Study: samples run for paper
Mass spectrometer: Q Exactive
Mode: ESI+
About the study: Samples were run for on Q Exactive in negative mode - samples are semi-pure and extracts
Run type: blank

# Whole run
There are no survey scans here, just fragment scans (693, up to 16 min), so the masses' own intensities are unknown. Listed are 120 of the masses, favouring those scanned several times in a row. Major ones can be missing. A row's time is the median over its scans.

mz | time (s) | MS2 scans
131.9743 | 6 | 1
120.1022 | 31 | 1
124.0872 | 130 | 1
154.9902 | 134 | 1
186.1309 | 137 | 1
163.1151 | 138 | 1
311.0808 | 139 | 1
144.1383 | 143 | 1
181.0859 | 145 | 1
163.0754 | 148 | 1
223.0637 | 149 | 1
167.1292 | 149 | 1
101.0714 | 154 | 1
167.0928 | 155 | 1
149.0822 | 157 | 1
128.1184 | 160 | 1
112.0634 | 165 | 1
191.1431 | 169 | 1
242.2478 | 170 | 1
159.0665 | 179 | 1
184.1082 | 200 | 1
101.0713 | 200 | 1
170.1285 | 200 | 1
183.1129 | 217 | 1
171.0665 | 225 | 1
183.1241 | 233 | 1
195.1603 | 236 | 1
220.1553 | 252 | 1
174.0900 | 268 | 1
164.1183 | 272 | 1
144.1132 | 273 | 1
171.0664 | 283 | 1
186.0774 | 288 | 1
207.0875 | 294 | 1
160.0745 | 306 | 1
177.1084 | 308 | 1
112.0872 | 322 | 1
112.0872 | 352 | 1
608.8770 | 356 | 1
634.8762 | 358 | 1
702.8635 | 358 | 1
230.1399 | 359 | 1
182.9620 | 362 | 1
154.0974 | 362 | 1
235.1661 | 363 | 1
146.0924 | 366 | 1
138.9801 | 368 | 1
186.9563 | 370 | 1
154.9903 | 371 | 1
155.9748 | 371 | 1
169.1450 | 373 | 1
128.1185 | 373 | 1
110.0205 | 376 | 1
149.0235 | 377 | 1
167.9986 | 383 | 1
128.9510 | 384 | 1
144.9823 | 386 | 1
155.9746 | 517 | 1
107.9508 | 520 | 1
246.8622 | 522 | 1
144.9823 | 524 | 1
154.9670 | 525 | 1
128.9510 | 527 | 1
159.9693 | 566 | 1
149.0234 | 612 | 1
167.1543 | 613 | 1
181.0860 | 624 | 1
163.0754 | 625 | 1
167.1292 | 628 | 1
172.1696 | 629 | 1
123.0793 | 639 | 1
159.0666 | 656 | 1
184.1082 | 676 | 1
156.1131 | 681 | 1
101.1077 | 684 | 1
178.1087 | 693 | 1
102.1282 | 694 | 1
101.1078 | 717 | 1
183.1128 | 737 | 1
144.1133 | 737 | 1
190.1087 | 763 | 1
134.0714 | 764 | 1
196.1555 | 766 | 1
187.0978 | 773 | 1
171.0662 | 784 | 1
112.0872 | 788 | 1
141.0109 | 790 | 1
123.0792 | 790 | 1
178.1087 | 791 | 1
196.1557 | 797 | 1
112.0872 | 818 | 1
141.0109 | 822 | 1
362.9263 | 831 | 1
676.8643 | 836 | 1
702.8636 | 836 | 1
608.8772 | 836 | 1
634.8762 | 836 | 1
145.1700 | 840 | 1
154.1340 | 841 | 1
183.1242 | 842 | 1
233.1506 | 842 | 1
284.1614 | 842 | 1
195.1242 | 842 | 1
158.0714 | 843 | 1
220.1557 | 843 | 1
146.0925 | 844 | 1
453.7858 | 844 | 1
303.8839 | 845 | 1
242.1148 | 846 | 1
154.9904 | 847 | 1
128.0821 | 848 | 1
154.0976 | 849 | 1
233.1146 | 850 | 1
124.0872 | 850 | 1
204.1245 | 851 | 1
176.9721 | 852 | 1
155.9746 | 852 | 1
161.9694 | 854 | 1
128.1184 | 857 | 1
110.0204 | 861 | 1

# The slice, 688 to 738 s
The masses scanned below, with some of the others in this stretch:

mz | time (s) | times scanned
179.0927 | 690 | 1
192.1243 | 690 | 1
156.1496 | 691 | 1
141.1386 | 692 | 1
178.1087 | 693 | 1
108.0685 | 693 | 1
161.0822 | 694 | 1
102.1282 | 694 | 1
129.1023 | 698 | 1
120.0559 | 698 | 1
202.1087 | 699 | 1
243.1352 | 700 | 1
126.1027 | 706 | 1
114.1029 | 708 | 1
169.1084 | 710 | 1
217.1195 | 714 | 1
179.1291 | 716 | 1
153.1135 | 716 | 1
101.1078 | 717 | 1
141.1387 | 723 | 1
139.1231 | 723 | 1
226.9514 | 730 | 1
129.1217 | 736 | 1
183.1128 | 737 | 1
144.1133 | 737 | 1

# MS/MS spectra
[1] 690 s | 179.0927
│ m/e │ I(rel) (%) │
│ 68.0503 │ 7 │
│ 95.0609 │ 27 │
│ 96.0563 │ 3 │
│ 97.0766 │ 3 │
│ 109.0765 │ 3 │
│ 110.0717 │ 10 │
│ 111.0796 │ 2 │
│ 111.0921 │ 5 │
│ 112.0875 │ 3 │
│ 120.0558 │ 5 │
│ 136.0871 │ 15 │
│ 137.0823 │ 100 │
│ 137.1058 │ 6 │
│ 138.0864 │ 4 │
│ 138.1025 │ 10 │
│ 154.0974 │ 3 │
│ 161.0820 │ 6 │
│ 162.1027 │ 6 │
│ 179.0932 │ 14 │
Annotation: Likely formula C8H10N4O ([M+H]+, ion C8H11N4O+).
Peaks:
  68.0503 C4H6N+
  95.0609 C5H7N2+
  110.0717 C5H8N3+
  111.0921 C6H11N2+
  120.0558 C6H6N3+
  136.0871 C7H10N3+
  137.0823 C6H9N4+
  161.0820 C8H9N4+
  179.0932 C8H11N4O+ (precursor)

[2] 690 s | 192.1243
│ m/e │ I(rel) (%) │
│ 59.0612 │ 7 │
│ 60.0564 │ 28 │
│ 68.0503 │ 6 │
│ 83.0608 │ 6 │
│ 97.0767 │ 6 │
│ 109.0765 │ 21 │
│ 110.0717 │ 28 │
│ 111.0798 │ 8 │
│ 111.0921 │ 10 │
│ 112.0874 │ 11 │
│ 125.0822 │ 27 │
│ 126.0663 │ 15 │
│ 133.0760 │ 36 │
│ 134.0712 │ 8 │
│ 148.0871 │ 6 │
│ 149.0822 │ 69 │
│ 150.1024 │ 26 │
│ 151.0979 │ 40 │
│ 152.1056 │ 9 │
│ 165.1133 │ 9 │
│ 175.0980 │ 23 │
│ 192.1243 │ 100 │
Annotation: Composition C9H14N5+; not identified further.
Peaks:
  59.0612 C2H7N2+
  68.0503 C4H6N+
  83.0608 C4H7N2+
  97.0767 C5H9N2+
  109.0765 C6H9N2+
  110.0717 C5H8N3+
  111.0921 C6H11N2+
  112.0874 C5H10N3+
  125.0822 C5H9N4+
  133.0760 C8H9N2+
  134.0712 C7H8N3+
  148.0871 C8H10N3+
  149.0822 C7H9N4+
  150.1024 C8H12N3+
  151.0979 C7H11N4+
  165.1133 C8H13N4+
  175.0980 C9H11N4+
  192.1243 C9H14N5+ (precursor)

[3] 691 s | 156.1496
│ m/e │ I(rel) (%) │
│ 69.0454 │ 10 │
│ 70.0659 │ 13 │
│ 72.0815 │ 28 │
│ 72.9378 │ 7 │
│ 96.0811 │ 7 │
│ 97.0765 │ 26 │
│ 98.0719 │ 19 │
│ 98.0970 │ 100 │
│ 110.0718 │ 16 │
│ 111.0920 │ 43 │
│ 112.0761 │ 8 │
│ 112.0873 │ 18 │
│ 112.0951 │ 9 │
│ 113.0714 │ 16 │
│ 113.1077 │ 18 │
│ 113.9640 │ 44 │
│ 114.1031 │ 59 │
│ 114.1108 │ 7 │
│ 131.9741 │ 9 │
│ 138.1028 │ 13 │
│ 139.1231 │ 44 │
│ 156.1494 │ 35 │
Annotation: Likely formula C8H17N3 ([M+H]+, ion C8H18N3+).
Peaks:
  69.0454 C3H5N2+
  70.0659 C4H8N+
  72.0815 C4H10N+
  96.0811 C6H10N+
  97.0765 C5H9N2+
  98.0719 C4H8N3+
  98.0970 C6H12N+
  111.0920 C6H11N2+
  112.0873 C5H10N3+
  113.1077 C6H13N2+
  114.1031 C5H12N3+
  139.1231 C8H15N2+
  156.1494 C8H18N3+ (precursor)

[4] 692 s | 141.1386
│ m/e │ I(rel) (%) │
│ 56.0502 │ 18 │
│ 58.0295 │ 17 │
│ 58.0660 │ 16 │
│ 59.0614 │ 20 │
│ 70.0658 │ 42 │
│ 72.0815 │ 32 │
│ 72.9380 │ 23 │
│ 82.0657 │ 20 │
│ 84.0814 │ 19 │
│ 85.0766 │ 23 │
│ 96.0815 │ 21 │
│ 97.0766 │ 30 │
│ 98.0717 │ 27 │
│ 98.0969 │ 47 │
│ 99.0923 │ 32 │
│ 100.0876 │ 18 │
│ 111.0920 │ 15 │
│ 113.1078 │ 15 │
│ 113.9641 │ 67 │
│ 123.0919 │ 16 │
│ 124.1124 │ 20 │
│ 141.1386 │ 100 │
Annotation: Likely formula C8H16N2 ([M+H]+, ion C8H17N2+).
Peaks:
  56.0502 C3H6N+
  58.0660 C3H8N+
  59.0614 C2H7N2+
  70.0658 C4H8N+
  72.0815 C4H10N+
  82.0657 C5H8N+
  84.0814 C5H10N+
  85.0766 C4H9N2+
  96.0815 C6H10N+
  97.0766 C5H9N2+
  98.0969 C6H12N+
  99.0923 C5H11N2+
  111.0920 C6H11N2+
  113.1078 C6H13N2+
  124.1124 C8H14N+
  141.1386 C8H17N2+ (precursor)

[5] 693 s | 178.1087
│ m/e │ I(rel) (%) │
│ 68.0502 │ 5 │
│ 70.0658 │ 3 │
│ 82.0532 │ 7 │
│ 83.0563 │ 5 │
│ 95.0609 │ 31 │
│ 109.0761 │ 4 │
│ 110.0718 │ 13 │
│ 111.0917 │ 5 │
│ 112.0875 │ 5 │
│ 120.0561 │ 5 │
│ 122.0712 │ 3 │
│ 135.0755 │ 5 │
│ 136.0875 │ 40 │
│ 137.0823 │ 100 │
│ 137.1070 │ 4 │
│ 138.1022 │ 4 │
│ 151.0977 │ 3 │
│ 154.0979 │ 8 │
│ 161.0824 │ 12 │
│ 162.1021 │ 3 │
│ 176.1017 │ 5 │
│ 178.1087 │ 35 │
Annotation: Composition C8H12N5+; not identified further.
Peaks:
  68.0502 C4H6N+
  95.0609 C5H7N2+
  110.0718 C5H8N3+
  111.0917 C6H11N2+
  112.0875 C5H10N3+
  120.0561 C6H6N3+
  136.0875 C7H10N3+
  137.0823 C6H9N4+
  138.1022 C7H12N3+
  161.0824 C8H9N4+
  178.1087 C8H12N5+ (precursor)

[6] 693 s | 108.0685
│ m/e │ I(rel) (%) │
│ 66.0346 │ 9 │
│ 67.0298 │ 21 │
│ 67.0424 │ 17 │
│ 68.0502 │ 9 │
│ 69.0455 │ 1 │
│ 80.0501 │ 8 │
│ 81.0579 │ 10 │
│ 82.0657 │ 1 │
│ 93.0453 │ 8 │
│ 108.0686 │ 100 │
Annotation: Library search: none. No formula scored well. Mass differences fit HCN to 81.0579. Small ions: 67.0298 C3H3N2+.

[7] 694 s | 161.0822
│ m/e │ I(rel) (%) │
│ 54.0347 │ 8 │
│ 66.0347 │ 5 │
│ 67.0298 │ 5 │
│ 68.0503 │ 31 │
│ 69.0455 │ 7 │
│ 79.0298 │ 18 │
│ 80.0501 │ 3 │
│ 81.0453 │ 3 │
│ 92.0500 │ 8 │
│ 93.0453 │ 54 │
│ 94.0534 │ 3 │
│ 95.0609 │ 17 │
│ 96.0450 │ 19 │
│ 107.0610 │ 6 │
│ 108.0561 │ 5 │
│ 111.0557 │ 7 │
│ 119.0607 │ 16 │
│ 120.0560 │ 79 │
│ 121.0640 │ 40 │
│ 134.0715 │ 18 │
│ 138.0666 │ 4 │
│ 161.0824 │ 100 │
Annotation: Composition C8H9N4+; not identified further.
Peaks:
  54.0347 C3H4N+
  66.0347 C4H4N+
  67.0298 C3H3N2+
  68.0503 C4H6N+
  69.0455 C3H5N2+
  79.0298 C4H3N2+
  80.0501 C5H6N+
  81.0453 C4H5N2+
  92.0500 C6H6N+
  93.0453 C5H5N2+
  95.0609 C5H7N2+
  107.0610 C6H7N2+
  108.0561 C5H6N3+
  119.0607 C7H7N2+
  120.0560 C6H6N3+
  134.0715 C7H8N3+
  161.0824 C8H9N4+ (precursor)

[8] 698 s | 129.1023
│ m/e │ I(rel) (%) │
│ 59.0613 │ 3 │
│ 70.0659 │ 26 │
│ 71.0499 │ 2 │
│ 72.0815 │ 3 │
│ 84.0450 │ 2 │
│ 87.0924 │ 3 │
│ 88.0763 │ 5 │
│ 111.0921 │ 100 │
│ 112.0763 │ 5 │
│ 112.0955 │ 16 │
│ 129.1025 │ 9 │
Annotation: Likely formula C6H12N2O ([M+H]+, ion C6H13N2O+).
Peaks:
  70.0659 C4H8N+
  88.0763 C4H10NO+
  111.0921 C6H11N2+
  112.0763 C6H10NO+
  129.1025 C6H13N2O+ (precursor)

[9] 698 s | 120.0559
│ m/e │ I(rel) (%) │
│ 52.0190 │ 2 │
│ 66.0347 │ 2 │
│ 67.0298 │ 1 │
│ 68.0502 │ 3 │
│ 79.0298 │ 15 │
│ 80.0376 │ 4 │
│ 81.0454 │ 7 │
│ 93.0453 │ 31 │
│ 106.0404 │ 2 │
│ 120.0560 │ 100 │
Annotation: Composition C6H6N3+; not identified further.
Peaks:
  52.0190 C3H2N+
  66.0347 C4H4N+
  79.0298 C4H3N2+
  81.0454 C4H5N2+
  93.0453 C5H5N2+
  106.0404 C5H4N3+
  120.0560 C6H6N3+ (precursor)

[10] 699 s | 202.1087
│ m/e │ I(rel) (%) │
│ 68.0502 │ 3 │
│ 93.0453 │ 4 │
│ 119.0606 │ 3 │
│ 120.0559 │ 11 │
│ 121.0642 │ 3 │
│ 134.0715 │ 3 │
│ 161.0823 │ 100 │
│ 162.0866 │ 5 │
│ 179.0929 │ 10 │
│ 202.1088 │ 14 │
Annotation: Composition C10H12N5+; not identified further.
Peaks:
  93.0453 C5H5N2+
  120.0559 C6H6N3+
  161.0823 C8H9N4+
  202.1088 C10H12N5+ (precursor)

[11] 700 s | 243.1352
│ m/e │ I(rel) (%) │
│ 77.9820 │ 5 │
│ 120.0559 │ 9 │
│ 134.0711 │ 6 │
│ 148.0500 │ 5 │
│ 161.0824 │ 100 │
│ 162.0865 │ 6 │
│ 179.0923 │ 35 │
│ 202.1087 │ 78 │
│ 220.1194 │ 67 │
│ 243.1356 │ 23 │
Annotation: Composition C12H15N6+; not identified further. This ion alone may not settle the call.
Peaks:
  120.0559 C6H6N3+
  134.0711 C7H8N3+
  161.0824 C8H9N4+
  202.1087 C10H12N5+
  243.1356 C12H15N6+ (precursor)

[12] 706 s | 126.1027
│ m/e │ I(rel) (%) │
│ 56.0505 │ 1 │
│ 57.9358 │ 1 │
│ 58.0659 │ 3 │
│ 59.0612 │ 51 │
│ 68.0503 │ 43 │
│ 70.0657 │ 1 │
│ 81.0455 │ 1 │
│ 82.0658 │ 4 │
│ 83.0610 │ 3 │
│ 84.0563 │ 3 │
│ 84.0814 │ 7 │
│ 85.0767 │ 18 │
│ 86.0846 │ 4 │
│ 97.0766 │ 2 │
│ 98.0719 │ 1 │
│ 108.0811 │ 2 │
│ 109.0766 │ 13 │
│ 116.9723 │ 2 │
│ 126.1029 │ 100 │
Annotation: Composition C6H12N3+; not identified further.
Peaks:
  58.0659 C3H8N+
  59.0612 C2H7N2+
  68.0503 C4H6N+
  82.0658 C5H8N+
  83.0610 C4H7N2+
  84.0563 C3H6N3+
  84.0814 C5H10N+
  85.0767 C4H9N2+
  109.0766 C6H9N2+
  126.1029 C6H12N3+ (precursor)

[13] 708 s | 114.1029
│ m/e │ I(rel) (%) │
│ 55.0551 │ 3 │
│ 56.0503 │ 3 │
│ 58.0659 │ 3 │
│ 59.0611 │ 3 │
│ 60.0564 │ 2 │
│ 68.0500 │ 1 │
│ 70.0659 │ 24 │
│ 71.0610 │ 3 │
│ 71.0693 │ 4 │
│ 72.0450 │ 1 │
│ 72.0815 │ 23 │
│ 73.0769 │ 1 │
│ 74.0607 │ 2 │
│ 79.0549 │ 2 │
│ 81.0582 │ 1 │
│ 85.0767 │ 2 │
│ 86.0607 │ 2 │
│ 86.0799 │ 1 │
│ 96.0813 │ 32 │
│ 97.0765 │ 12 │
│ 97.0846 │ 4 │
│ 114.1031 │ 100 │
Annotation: Composition C5H12N3+; not identified further.
Peaks:
  55.0551 C4H7+
  56.0503 C3H6N+
  58.0659 C3H8N+
  59.0611 C2H7N2+
  70.0659 C4H8N+
  71.0610 C3H7N2+
  72.0815 C4H10N+
  73.0769 C3H9N2+
  85.0767 C4H9N2+
  97.0765 C5H9N2+
  114.1031 C5H12N3+ (precursor)

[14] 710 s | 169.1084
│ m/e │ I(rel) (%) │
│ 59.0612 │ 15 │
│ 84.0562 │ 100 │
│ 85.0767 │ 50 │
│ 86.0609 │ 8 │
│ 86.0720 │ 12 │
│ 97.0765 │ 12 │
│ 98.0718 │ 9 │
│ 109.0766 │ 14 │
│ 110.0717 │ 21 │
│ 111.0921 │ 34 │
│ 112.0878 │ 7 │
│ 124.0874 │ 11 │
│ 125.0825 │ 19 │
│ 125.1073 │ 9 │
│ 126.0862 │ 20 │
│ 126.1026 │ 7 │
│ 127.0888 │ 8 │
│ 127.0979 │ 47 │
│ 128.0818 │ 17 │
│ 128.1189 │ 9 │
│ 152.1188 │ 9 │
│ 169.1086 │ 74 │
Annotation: Composition C7H13N4O+; not identified further.
Peaks:
  59.0612 C2H7N2+
  84.0562 C3H6N3+
  85.0767 C4H9N2+
  86.0720 C3H8N3+
  97.0765 C5H9N2+
  98.0718 C4H8N3+
  109.0766 C6H9N2+
  110.0717 C5H8N3+
  111.0921 C6H11N2+
  112.0878 C5H10N3+
  124.0874 C6H10N3+
  125.0825 C5H9N4+
  126.1026 C6H12N3+
  127.0979 C5H11N4+
  128.0818 C5H10N3O+
  169.1086 C7H13N4O+ (precursor)

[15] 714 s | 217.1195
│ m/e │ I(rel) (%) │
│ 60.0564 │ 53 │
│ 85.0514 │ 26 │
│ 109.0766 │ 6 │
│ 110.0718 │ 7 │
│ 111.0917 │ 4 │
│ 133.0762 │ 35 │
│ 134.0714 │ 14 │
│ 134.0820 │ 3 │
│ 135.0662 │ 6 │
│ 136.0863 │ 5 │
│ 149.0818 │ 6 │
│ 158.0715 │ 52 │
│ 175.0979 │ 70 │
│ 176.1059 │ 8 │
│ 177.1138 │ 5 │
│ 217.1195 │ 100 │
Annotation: Likely formula C10H12N6 ([M+H]+, ion C10H13N6+).
Peaks:
  109.0766 C6H9N2+
  110.0718 C5H8N3+
  111.0917 C6H11N2+
  133.0762 C8H9N2+
  134.0714 C7H8N3+
  135.0662 C6H7N4+
  136.0863 C7H10N3+
  149.0818 C7H9N4+
  158.0715 C9H8N3+
  175.0979 C9H11N4+
  217.1195 C10H13N6+ (precursor)

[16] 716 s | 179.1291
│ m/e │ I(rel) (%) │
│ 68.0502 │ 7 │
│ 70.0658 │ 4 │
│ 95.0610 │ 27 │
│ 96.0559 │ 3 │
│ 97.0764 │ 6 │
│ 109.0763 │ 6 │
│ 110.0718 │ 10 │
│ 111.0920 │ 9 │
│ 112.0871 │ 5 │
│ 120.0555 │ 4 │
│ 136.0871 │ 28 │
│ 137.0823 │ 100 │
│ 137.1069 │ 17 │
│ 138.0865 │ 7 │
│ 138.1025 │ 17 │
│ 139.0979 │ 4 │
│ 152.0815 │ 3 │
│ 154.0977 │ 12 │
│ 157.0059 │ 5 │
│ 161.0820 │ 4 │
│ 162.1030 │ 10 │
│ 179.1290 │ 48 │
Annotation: Composition C9H15N4+; not identified further.
Peaks:
  68.0502 C4H6N+
  70.0658 C4H8N+
  95.0610 C5H7N2+
  97.0764 C5H9N2+
  109.0763 C6H9N2+
  110.0718 C5H8N3+
  111.0920 C6H11N2+
  112.0871 C5H10N3+
  136.0871 C7H10N3+
  137.0823 C6H9N4+
  137.1069 C8H13N2+
  138.1025 C7H12N3+
  162.1030 C9H12N3+
  179.1290 C9H15N4+ (precursor)

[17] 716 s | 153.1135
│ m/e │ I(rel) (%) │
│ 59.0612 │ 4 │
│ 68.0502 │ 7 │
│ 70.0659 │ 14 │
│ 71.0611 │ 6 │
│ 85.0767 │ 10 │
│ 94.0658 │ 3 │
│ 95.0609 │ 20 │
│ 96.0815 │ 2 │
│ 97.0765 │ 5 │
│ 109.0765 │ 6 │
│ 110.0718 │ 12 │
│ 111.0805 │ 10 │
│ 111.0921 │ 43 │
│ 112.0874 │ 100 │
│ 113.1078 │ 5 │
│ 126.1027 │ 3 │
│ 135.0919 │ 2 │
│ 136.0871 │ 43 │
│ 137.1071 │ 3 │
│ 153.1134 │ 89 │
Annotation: Composition C7H13N4+; not identified further.
Peaks:
  68.0502 C4H6N+
  70.0659 C4H8N+
  71.0611 C3H7N2+
  85.0767 C4H9N2+
  95.0609 C5H7N2+
  97.0765 C5H9N2+
  109.0765 C6H9N2+
  110.0718 C5H8N3+
  111.0921 C6H11N2+
  112.0874 C5H10N3+
  113.1078 C6H13N2+
  136.0871 C7H10N3+
  153.1134 C7H13N4+ (precursor)

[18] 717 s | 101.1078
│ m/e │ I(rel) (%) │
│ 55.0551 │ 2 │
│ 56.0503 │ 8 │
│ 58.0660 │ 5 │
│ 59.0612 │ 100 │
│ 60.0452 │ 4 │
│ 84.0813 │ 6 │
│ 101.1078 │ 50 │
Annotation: Likely formula C5H12N2 ([M+H]+, ion C5H13N2+).
Peaks:
  56.0503 C3H6N+
  58.0660 C3H8N+
  59.0612 C2H7N2+
  84.0813 C5H10N+
  101.1078 C5H13N2+ (precursor)

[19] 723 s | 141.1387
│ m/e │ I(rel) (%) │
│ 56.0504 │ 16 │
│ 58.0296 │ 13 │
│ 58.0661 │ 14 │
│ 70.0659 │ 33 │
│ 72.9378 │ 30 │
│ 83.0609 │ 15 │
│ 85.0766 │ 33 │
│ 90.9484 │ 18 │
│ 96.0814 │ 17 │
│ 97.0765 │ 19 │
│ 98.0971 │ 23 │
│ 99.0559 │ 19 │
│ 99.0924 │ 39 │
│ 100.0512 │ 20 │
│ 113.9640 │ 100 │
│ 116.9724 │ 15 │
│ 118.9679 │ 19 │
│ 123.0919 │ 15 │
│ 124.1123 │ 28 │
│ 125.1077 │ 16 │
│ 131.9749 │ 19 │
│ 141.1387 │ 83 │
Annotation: Likely formula C8H16N2 ([M+H]+, ion C8H17N2+).

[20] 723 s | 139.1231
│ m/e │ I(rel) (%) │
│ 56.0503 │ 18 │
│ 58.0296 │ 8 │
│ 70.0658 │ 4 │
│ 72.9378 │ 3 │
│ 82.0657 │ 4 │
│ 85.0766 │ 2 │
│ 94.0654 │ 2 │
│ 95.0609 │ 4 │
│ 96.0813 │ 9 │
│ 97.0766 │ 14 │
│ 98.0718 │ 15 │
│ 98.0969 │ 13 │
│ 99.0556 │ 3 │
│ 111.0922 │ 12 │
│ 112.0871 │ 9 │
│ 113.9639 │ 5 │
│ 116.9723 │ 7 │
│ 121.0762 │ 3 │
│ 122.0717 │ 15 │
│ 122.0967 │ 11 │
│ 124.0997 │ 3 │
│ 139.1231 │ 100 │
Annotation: Composition C8H15N2+; not identified further. This ion alone may not settle the call.
Peaks:
  56.0503 C3H6N+
  70.0658 C4H8N+
  82.0657 C5H8N+
  85.0766 C4H9N2+
  94.0654 C6H8N+
  95.0609 C5H7N2+
  96.0813 C6H10N+
  97.0766 C5H9N2+
  98.0969 C6H12N+
  111.0922 C6H11N2+
  122.0967 C8H12N+
  139.1231 C8H15N2+ (precursor)

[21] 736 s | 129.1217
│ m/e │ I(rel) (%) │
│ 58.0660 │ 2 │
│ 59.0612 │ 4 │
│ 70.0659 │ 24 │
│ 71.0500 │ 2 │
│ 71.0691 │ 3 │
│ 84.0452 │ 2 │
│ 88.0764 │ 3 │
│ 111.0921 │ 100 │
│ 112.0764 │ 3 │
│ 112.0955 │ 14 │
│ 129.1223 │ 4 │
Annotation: Composition C6H14N3+; not identified further. The selected precursor is its M+1 isotope peak.

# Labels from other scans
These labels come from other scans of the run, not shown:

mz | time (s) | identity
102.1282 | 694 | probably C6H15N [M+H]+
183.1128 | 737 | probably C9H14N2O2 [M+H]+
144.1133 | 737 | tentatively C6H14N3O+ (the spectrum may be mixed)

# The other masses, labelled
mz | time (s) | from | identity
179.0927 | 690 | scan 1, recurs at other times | probably C8H10N4O [M+H]+ (perhaps background, or a peak's tail)
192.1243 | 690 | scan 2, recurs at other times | C9H14N5+ (perhaps background, or a peak's tail)
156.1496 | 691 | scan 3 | probably C8H17N3 [M+H]+
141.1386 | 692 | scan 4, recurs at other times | probably C8H16N2 [M+H]+ (perhaps background, or a peak's tail)
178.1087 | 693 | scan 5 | C8H12N5+
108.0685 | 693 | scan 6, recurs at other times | unknown (perhaps background, or a peak's tail)
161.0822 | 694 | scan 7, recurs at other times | C8H9N4+ (perhaps background, or a peak's tail)
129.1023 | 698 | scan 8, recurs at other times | probably C6H12N2O [M+H]+ (perhaps background, or a peak's tail)
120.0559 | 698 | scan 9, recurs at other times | C6H6N3+ (perhaps background, or a peak's tail)
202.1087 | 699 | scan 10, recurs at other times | C10H12N5+ (perhaps background, or a peak's tail)
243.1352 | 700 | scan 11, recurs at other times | probably C12H15N6+ (perhaps background, or a peak's tail)
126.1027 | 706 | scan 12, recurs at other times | C6H12N3+ (perhaps background, or a peak's tail)
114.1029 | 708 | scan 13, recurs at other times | C5H12N3+ (perhaps background, or a peak's tail)
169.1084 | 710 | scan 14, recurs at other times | C7H13N4O+ (perhaps background, or a peak's tail)
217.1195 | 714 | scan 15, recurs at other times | probably C10H12N6 [M+H]+ (perhaps background, or a peak's tail)
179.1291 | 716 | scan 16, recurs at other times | C9H15N4+ (perhaps background, or a peak's tail)
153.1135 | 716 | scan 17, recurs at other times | C7H13N4+ (perhaps background, or a peak's tail)
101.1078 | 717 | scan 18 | probably C5H12N2 [M+H]+
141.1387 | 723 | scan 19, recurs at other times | probably C8H16N2 [M+H]+ (perhaps background, or a peak's tail)
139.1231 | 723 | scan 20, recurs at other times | probably C8H15N2+ (perhaps background, or a peak's tail)
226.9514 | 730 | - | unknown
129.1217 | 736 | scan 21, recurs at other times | perhaps an isotope peak of C6H14N3+ (perhaps background, or a peak's tail)